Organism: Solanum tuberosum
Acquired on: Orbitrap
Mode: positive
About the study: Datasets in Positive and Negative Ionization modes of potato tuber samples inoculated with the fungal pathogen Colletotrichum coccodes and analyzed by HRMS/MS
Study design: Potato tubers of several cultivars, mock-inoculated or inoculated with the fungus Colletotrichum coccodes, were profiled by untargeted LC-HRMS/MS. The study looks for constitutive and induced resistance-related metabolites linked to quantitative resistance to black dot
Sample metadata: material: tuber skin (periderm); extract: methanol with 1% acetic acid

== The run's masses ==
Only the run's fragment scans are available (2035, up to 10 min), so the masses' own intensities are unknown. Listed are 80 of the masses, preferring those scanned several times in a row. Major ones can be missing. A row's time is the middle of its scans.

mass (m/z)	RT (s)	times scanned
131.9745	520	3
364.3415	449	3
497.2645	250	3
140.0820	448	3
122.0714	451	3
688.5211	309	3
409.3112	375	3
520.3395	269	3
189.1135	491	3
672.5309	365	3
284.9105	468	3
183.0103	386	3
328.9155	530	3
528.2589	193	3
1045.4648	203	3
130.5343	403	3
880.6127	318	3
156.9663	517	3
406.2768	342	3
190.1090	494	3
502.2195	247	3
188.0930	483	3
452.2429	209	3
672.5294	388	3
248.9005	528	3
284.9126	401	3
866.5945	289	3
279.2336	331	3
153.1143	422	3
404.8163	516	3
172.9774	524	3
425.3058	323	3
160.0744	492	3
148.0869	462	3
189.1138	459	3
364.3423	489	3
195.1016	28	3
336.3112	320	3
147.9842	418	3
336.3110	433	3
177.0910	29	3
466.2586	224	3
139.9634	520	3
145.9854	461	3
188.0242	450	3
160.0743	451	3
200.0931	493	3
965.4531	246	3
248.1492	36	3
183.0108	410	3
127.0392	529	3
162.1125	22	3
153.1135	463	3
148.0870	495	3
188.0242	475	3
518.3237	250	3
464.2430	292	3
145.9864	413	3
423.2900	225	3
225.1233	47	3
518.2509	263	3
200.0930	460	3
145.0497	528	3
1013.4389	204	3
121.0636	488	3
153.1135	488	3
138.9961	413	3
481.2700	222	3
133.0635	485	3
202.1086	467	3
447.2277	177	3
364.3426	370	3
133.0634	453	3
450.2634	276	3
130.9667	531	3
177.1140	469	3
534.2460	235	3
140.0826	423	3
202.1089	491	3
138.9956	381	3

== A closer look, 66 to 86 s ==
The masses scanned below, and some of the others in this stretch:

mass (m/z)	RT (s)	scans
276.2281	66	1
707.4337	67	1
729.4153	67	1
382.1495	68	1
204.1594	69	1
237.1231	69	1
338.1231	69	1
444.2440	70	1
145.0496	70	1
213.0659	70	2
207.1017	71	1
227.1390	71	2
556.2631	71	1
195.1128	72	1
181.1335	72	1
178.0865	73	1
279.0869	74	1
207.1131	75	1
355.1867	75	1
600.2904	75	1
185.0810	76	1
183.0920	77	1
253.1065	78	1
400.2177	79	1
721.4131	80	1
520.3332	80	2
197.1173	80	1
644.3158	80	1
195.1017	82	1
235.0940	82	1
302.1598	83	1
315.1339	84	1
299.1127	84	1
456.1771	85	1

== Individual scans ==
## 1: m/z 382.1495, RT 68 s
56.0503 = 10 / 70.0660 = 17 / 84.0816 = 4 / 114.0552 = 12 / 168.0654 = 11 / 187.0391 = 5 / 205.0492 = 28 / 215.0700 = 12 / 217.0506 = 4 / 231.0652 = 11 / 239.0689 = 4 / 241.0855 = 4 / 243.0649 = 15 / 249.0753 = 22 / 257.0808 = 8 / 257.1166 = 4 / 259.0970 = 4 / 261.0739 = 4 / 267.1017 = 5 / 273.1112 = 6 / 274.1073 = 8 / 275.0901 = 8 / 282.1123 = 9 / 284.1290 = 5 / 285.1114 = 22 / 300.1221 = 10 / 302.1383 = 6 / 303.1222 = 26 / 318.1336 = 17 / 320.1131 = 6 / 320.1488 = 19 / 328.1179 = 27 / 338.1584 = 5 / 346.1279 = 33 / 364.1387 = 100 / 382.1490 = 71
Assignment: Ion C18H24NO8+, likely [M+H]+ of C18H23NO8; structure open. (p = 0.87).
Assigned peaks:
  382.1490 precursor
  364.1387 C18H22NO7+ (loss of H2O)
  346.1279 C18H20NO6+ (loss of 2 H2O)
  328.1179 C18H18NO5+ (loss of 3 H2O)
  320.1488 C17H22NO5+ (loss of CH2O3)
  320.1131 C16H18NO6+ (loss of C2H6O2)
  318.1336 C17H20NO5+ (loss of CH2O2 + H2O)
  303.1222 C17H19O5+ (loss of CH5NO3)
  302.1383 C17H20NO4+ (loss of CH4O4)
  300.1221 C14H20O7+•
  284.1290 C17H18NO3+
  282.1123 C17H16NO3+
  274.1073 C15H16NO4+
  267.1017 C17H15O3+
  257.0808 C15H13O4+
  249.0753 C13H13O5+
  241.0855 C15H13O3+
  231.0652 C13H11O4+
  217.0506 C12H9O4+
  215.0700 C13H11O3+
  205.0492 C11H9O4+
  187.0391 C11H7O3+
  168.0654 C8H10NO3+
  114.0552 C5H8NO2+
  84.0816 C5H10N+
  70.0660 C4H8N+
  56.0503 C3H6N+

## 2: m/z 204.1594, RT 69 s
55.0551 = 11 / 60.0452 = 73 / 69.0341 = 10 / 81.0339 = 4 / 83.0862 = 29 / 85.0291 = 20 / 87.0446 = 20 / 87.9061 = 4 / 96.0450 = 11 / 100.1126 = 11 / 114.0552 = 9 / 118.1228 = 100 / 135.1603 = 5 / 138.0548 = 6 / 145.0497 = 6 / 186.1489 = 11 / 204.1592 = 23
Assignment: Ion C10H22NO3+, likely [M+H]+ of C10H21NO3; structure open. (p = 0.92).
Ranked candidates for C10H21NO3 [M+H]+:
  4-hydroxy-N-(6-hydroxyhexyl)butanamide, O=C(CCCO)NCCCCCCO 22%
  not listed 78%
Assigned peaks:
  204.1592 precursor
  186.1489 C10H20NO2+ (loss of H2O)
  118.1228 C6H16NO+ (loss of C4H6O2)
  100.1126 C6H14N+
  96.0450 C5H6NO+
  87.0446 C4H7O2+
  85.0291 C4H5O2+
  83.0862 C6H11+
  69.0341 C4H5O+
  60.0452 C2H6NO+
  55.0551 C4H7+

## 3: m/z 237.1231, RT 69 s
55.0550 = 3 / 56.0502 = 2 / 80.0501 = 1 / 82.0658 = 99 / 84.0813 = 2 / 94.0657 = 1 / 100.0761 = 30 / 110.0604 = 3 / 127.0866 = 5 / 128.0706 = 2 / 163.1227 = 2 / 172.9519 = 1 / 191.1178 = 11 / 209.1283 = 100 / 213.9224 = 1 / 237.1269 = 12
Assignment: Ion formula C12H17N2O3+; adduct and structure open. (p = 0.99).
Assigned peaks:
  209.1283 C11H17N2O2+ (loss of CO)
  191.1178 C11H15N2O+ (loss of CH2O2)
  127.0866 C6H11N2O+
  100.0761 C5H10NO+
  82.0658 C5H8N+

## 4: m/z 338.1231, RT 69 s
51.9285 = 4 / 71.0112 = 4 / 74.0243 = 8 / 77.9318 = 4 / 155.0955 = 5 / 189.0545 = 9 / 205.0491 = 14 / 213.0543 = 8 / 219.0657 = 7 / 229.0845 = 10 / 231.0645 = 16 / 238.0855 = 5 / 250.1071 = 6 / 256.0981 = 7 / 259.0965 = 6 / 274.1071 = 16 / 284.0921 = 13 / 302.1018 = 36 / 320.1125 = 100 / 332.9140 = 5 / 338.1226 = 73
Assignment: Ion C16H20NO7+, likely [M+H]+ of C16H19NO7; structure open. (p = 0.96).
Assigned peaks:
  338.1226 precursor
  320.1125 C16H18NO6+ (loss of H2O)
  302.1018 C16H16NO5+ (loss of 2 H2O)
  284.0921 C16H14NO4+ (loss of 3 H2O)
  274.1071 C15H16NO4+ (loss of CH2O2 + H2O)
  259.0965 C15H15O4+ (loss of CH5NO3)
  256.0981 C15H14NO3+
  250.1071 C13H16NO4+ (loss of C3H4O3)
  219.0657 C12H11O4+
  213.0543 C13H9O3+
  205.0491 C11H9O4+
  189.0545 C11H9O3+
  74.0243 C2H4NO2+

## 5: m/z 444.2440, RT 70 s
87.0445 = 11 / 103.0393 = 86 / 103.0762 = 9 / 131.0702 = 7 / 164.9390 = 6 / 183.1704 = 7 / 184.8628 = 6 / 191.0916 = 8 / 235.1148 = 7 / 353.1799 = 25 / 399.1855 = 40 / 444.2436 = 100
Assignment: Ion C18H38NO11+, likely [M+NH4]+ of C18H34O11; structure open. (p = 0.93).
Ranked candidates for C18H34O11 [M+NH4]+:
  CCOC(=O)COCCOCCOCCOCCOCCOCCOCC(=O)O (in silico) 12%
  COC(=O)COCCOCCOCCOCCOCCOCCOCC(=O)OC 5%
  COC(=O)CCOCCOCCOCCOCCOCCOCCOCC(=O)O 5%
  not listed 78%
Assigned peaks:
  444.2436 precursor
  399.1855 C16H31O11+ (loss of C2H7N)
  191.0916 C8H15O5+
  131.0702 C6H11O3+
  103.0762 C5H11O2+
  103.0393 C4H7O3+
  87.0445 C4H7O2+

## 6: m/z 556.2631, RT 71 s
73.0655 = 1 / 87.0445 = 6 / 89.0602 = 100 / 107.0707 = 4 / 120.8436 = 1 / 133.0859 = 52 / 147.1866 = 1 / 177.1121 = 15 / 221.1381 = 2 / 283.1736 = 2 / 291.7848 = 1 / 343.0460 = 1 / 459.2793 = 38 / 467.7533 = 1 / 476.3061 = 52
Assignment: [M+NH4]+ of C20H42O14S; best candidate, uncertain: O=S(=O)(O)OCCOCCOCCOCCOCCOCCOCCOCCOCCOCCO. (p = 0.65).
Ranked candidates for C20H42O14S [M+NH4]+:
  O=S(=O)(O)OCCOCCOCCOCCOCCOCCOCCOCCOCCOCCO 65%
  not listed 35%
Assigned peaks:
  459.2793 C20H43O11+ (loss of H3NO3S)
  177.1121 C8H17O4+
  133.0859 C6H13O3+
  89.0602 C4H9O2+
  87.0445 C4H7O2+

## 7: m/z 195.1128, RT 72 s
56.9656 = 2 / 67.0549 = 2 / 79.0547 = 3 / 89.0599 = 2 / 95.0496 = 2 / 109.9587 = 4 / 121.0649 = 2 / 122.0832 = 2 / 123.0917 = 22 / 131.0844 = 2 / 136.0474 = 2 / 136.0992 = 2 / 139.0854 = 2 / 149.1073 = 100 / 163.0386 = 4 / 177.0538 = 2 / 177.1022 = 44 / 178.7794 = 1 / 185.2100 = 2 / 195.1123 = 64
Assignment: Ion formula C10H15N2O2+; adduct and structure open. (p = 0.99).
Ranked candidates for C10H14N2O2 [M+H]+:
  3-ethyl-4-(1H-imidazol-5-ylmethyl)oxolan-2-one, CCC1C(=O)OCC1Cc1cnc[nH]1 11%
  Laccarin, CC(O)=C1C(O)=NC2C1=NCCC2C 7%
  3-(4,5,6,7-tetrahydro-1H-benzimidazol-2-yl)propanoic acid, O=C(O)CCc1nc2c([nH]1)CCCC2 4%
  not listed 78%
Assigned peaks:
  195.1123 precursor
  177.1022 C10H13N2O+ (loss of H2O)
  149.1073 C9H13N2+ (loss of CH2O2)
  123.0917 C7H11N2+ (loss of C3H4O2)

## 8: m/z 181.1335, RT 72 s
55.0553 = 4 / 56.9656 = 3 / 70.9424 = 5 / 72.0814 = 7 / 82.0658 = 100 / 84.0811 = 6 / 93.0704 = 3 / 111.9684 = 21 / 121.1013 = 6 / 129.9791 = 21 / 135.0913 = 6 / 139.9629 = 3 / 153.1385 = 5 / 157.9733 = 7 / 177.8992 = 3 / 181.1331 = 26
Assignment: Ion formula C10H17N2O+; adduct and structure open. (p = 1.00). Class: Carboxylic acids and derivatives.
Assigned peaks:
  181.1331 precursor
  153.1385 C9H17N2+ (loss of CO)
  135.0913 C8H11N2+ (loss of C2H6O)
  121.1013 C9H13+ (loss of CH4N2O)
  84.0811 C5H10N+ (loss of C5H7NO)
  82.0658 C5H8N+ (loss of C5H9NO)
  72.0814 C4H10N+

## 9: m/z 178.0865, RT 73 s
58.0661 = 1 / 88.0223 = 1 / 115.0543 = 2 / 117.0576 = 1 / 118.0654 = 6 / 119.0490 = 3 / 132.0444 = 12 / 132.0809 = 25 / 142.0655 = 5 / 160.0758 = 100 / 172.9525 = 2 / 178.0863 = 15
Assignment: Ion C10H12NO2+, likely [M+H]+ of C10H11NO2; structure open. (p = 0.90).
Ranked candidates for C10H11NO2 [M+H]+:
  3-(2-hydroxyethyl)-1,3-dihydroindol-2-one, O=C1Nc2ccccc2C1CCO 9%
  3-hydroxy-1,3,4,5-tetrahydro-1-benzazepin-2-one, O=C1Nc2ccccc2CCC1O 8%
  3a-Hydroxyfuroindoline, OC12CCOC1Nc1ccccc12 4%
  CC1c2ccccc2NC(=O)C1O (in silico) 3%
  not listed 76%
Assigned peaks:
  178.0863 precursor
  160.0758 C10H10NO+ (loss of H2O)
  142.0655 C10H8N+ (loss of 2 H2O)
  132.0809 C9H10N+ (loss of CH2O2)
  132.0444 C8H6NO+ (loss of C2H6O)
  118.0654 C8H8N+ (loss of C2H4O2)

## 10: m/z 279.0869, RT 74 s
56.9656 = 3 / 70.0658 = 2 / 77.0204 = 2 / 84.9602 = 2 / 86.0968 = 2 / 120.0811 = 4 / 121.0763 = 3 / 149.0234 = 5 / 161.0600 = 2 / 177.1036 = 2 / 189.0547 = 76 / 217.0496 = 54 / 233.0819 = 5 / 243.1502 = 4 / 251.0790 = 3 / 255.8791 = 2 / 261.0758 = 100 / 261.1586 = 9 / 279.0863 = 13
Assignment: Ion C14H15O6+, likely [M+H]+ of C14H14O6; structure open. (p = 0.78).
Assigned peaks:
  279.0863 precursor
  261.0758 C14H13O5+ (loss of H2O)
  233.0819 C13H13O4+ (loss of CH2O2)
  217.0496 C12H9O4+ (loss of C2H6O2)
  189.0547 C11H9O3+ (loss of C3H6O3)
  149.0234 C8H5O3+

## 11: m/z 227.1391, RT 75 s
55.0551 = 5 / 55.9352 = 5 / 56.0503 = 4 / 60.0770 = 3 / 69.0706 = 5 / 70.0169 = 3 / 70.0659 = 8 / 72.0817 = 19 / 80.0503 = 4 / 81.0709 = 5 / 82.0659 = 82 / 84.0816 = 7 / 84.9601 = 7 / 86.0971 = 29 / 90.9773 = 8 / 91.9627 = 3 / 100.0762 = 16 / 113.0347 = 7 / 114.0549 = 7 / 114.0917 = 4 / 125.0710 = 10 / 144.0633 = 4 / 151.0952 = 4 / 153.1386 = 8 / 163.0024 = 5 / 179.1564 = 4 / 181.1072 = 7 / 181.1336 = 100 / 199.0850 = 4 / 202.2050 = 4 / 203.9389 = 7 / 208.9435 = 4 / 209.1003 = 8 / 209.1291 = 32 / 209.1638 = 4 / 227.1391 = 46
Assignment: Ion C11H19N2O3+, likely [M+H]+ of C11H18N2O3; structure open. (p = 0.88).
Ranked candidates for C11H18N2O3 [M+H]+:
  CC(C)C(NC(=O)C1CCC=CN1)C(=O)O (in silico) 9%
  CC(C)C1NC(=O)C2CCCC(O)N2C1=O (in silico) 3%
  not listed 88%
Assigned peaks:
  227.1391 precursor
  209.1291 C11H17N2O2+ (loss of H2O)
  181.1336 C10H17N2O+ (loss of CH2O2)
  153.1386 C9H17N2+ (loss of C2H2O3)
  125.0710 C6H9N2O+
  114.0549 C5H8NO2+
  113.0347 C4H5N2O2+
  100.0762 C5H10NO+
  86.0971 C5H12N+
  84.0816 C5H10N+
  82.0659 C5H8N+
  81.0709 C6H9+
  72.0817 C4H10N+
  70.0659 C4H8N+
  69.0706 C5H9+
  55.0551 C4H7+

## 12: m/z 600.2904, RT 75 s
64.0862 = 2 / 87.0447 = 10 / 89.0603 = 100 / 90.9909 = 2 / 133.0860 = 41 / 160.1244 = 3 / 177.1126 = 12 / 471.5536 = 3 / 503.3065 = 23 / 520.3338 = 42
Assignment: [M+NH4]+ of C22H46O15S; best candidate, uncertain: O=S(=O)(O)OCCOCCOCCOCCOCCOCCOCCOCCOCCOCCOCCO. (p = 0.66).
Ranked candidates for C22H46O15S [M+NH4]+:
  O=S(=O)(O)OCCOCCOCCOCCOCCOCCOCCOCCOCCOCCOCCO 66%
  not listed 34%
Assigned peaks:
  503.3065 C22H47O12+ (loss of H3NO3S)
  177.1126 C8H17O4+
  133.0860 C6H13O3+
  89.0603 C4H9O2+
  87.0447 C4H7O2+

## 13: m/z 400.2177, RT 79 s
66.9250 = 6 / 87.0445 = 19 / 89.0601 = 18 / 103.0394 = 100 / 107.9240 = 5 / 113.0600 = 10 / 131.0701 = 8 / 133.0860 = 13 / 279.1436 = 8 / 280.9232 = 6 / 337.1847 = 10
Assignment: Tentative composition C16H34NO10+. (p = 0.68).
Assigned peaks:
  279.1436 C12H23O7+
  133.0860 C6H13O3+
  131.0701 C6H11O3+
  113.0600 C6H9O2+
  103.0394 C4H7O3+
  89.0601 C4H9O2+
  87.0445 C4H7O2+

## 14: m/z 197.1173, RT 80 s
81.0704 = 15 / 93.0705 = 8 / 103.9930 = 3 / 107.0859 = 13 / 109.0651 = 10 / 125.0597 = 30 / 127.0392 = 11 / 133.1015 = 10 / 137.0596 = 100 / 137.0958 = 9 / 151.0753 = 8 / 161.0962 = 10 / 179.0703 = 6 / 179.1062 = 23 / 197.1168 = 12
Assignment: [M+H]+ of C11H16O3; best candidate, uncertain: Loliolide, CC1(C)CC(O)CC2(C)OC(=O)C=C12. (p = 0.56).
Ranked candidates for C11H16O3 [M+H]+:
  Loliolide, CC1(C)CC(O)CC2(C)OC(=O)C=C12 56%
  not listed 44%
Assigned peaks:
  197.1168 precursor
  179.1062 C11H15O2+ (loss of H2O)
  161.0962 C11H13O+ (loss of 2 H2O)
  151.0753 C9H11O2+ (loss of C2H6O)
  137.0958 C9H13O+ (loss of C2H4O2)
  137.0596 C8H9O2+ (loss of C3H8O)
  133.1015 C10H13+ (loss of CH2O2 + H2O)
  127.0392 C6H7O3+ (loss of C5H10)
  125.0597 C7H9O2+ (loss of C4H8O)
  109.0651 C7H9O+ (loss of C4H8O2)
  107.0859 C8H11+ (loss of C3H6O3)
  93.0705 C7H9+
  81.0704 C6H9+

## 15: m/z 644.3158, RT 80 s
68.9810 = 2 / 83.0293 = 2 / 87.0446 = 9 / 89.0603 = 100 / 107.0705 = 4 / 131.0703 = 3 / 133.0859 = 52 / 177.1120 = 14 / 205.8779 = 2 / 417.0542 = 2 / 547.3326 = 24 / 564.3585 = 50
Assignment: [M+NH4]+ of C24H50O16S; best candidate, uncertain: O=S(=O)(O)OCCOCCOCCOCCOCCOCCOCCOCCOCCOCCOCCOCCO. (p = 0.63).
Ranked candidates for C24H50O16S [M+NH4]+:
  O=S(=O)(O)OCCOCCOCCOCCOCCOCCOCCOCCOCCOCCOCCOCCO 63%
  not listed 37%
Assigned peaks:
  547.3326 C24H51O13+ (loss of H3NO3S)
  177.1120 C8H17O4+
  133.0859 C6H13O3+
  89.0603 C4H9O2+
  87.0446 C4H7O2+

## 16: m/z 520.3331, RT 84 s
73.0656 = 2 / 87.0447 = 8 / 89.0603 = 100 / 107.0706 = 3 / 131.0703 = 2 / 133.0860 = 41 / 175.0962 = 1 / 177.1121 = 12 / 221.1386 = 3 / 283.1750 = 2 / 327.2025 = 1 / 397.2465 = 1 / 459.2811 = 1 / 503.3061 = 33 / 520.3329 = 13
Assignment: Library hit: undecaethylene glycol; C22H46O12; [M+NH4]+; OCCOCCOCCOCCOCCOCCOCCOCCOCCOCCOCCO.
Assigned peaks:
  520.3329 precursor
  503.3061 C22H47O12+ (loss of NH3)
  221.1386 C10H21O5+ (*CCOCCOCCOCCOCCO)
  177.1121 C8H17O4+ (*CCOCCOCCOCCO)
  175.0962 C8H15O4+
  133.0860 C6H13O3+ (*CCOCCOCCO)
  131.0703 C6H11O3+
  89.0603 C4H9O2+ (*CCOCCO)
  87.0447 C4H7O2+
  73.0656 C4H9O+

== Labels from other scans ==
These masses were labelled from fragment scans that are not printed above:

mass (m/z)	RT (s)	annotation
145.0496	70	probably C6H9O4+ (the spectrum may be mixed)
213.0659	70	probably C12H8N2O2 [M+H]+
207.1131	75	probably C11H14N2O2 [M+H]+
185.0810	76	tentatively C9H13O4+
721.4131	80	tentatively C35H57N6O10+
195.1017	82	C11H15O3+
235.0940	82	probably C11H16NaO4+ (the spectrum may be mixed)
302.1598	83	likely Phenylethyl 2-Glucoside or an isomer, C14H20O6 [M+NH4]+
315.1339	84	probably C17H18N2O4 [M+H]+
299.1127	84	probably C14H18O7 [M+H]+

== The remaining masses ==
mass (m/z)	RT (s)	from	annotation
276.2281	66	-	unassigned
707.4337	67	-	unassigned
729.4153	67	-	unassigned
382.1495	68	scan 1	probably C18H23NO8 [M+H]+
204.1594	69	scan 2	probably C10H21NO3 [M+H]+
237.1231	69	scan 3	C12H17N2O3+
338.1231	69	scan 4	probably C16H19NO7 [M+H]+
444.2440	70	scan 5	probably C18H34O11 [M+NH4]+
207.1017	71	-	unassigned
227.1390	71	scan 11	probably C11H18N2O3 [M+H]+
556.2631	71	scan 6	tentatively O=S(=O)(O)OCCOCCOCCOCCOCCOCCOCCOCCOCCOCCO, C20H42O14S [M+NH4]+, usually a lab contaminant
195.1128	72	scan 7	C10H15N2O2+
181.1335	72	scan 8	C10H17N2O+
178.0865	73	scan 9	probably C10H11NO2 [M+H]+
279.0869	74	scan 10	probably C14H14O6 [M+H]+
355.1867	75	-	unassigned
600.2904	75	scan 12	tentatively O=S(=O)(O)OCCOCCOCCOCCOCCOCCOCCOCCOCCOCCOCCO, C22H46O15S [M+NH4]+, usually a lab contaminant
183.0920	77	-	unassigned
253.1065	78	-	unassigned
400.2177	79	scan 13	tentatively C16H34NO10+
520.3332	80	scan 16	putatively undecaethylene glycol, C22H46O12 [M+NH4]+, usually a lab contaminant
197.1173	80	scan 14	tentatively Loliolide, C11H16O3 [M+H]+
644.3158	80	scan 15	tentatively O=S(=O)(O)OCCOCCOCCOCCOCCOCCOCCOCCOCCOCCOCCOCCO, C24H50O16S [M+NH4]+, usually a lab contaminant
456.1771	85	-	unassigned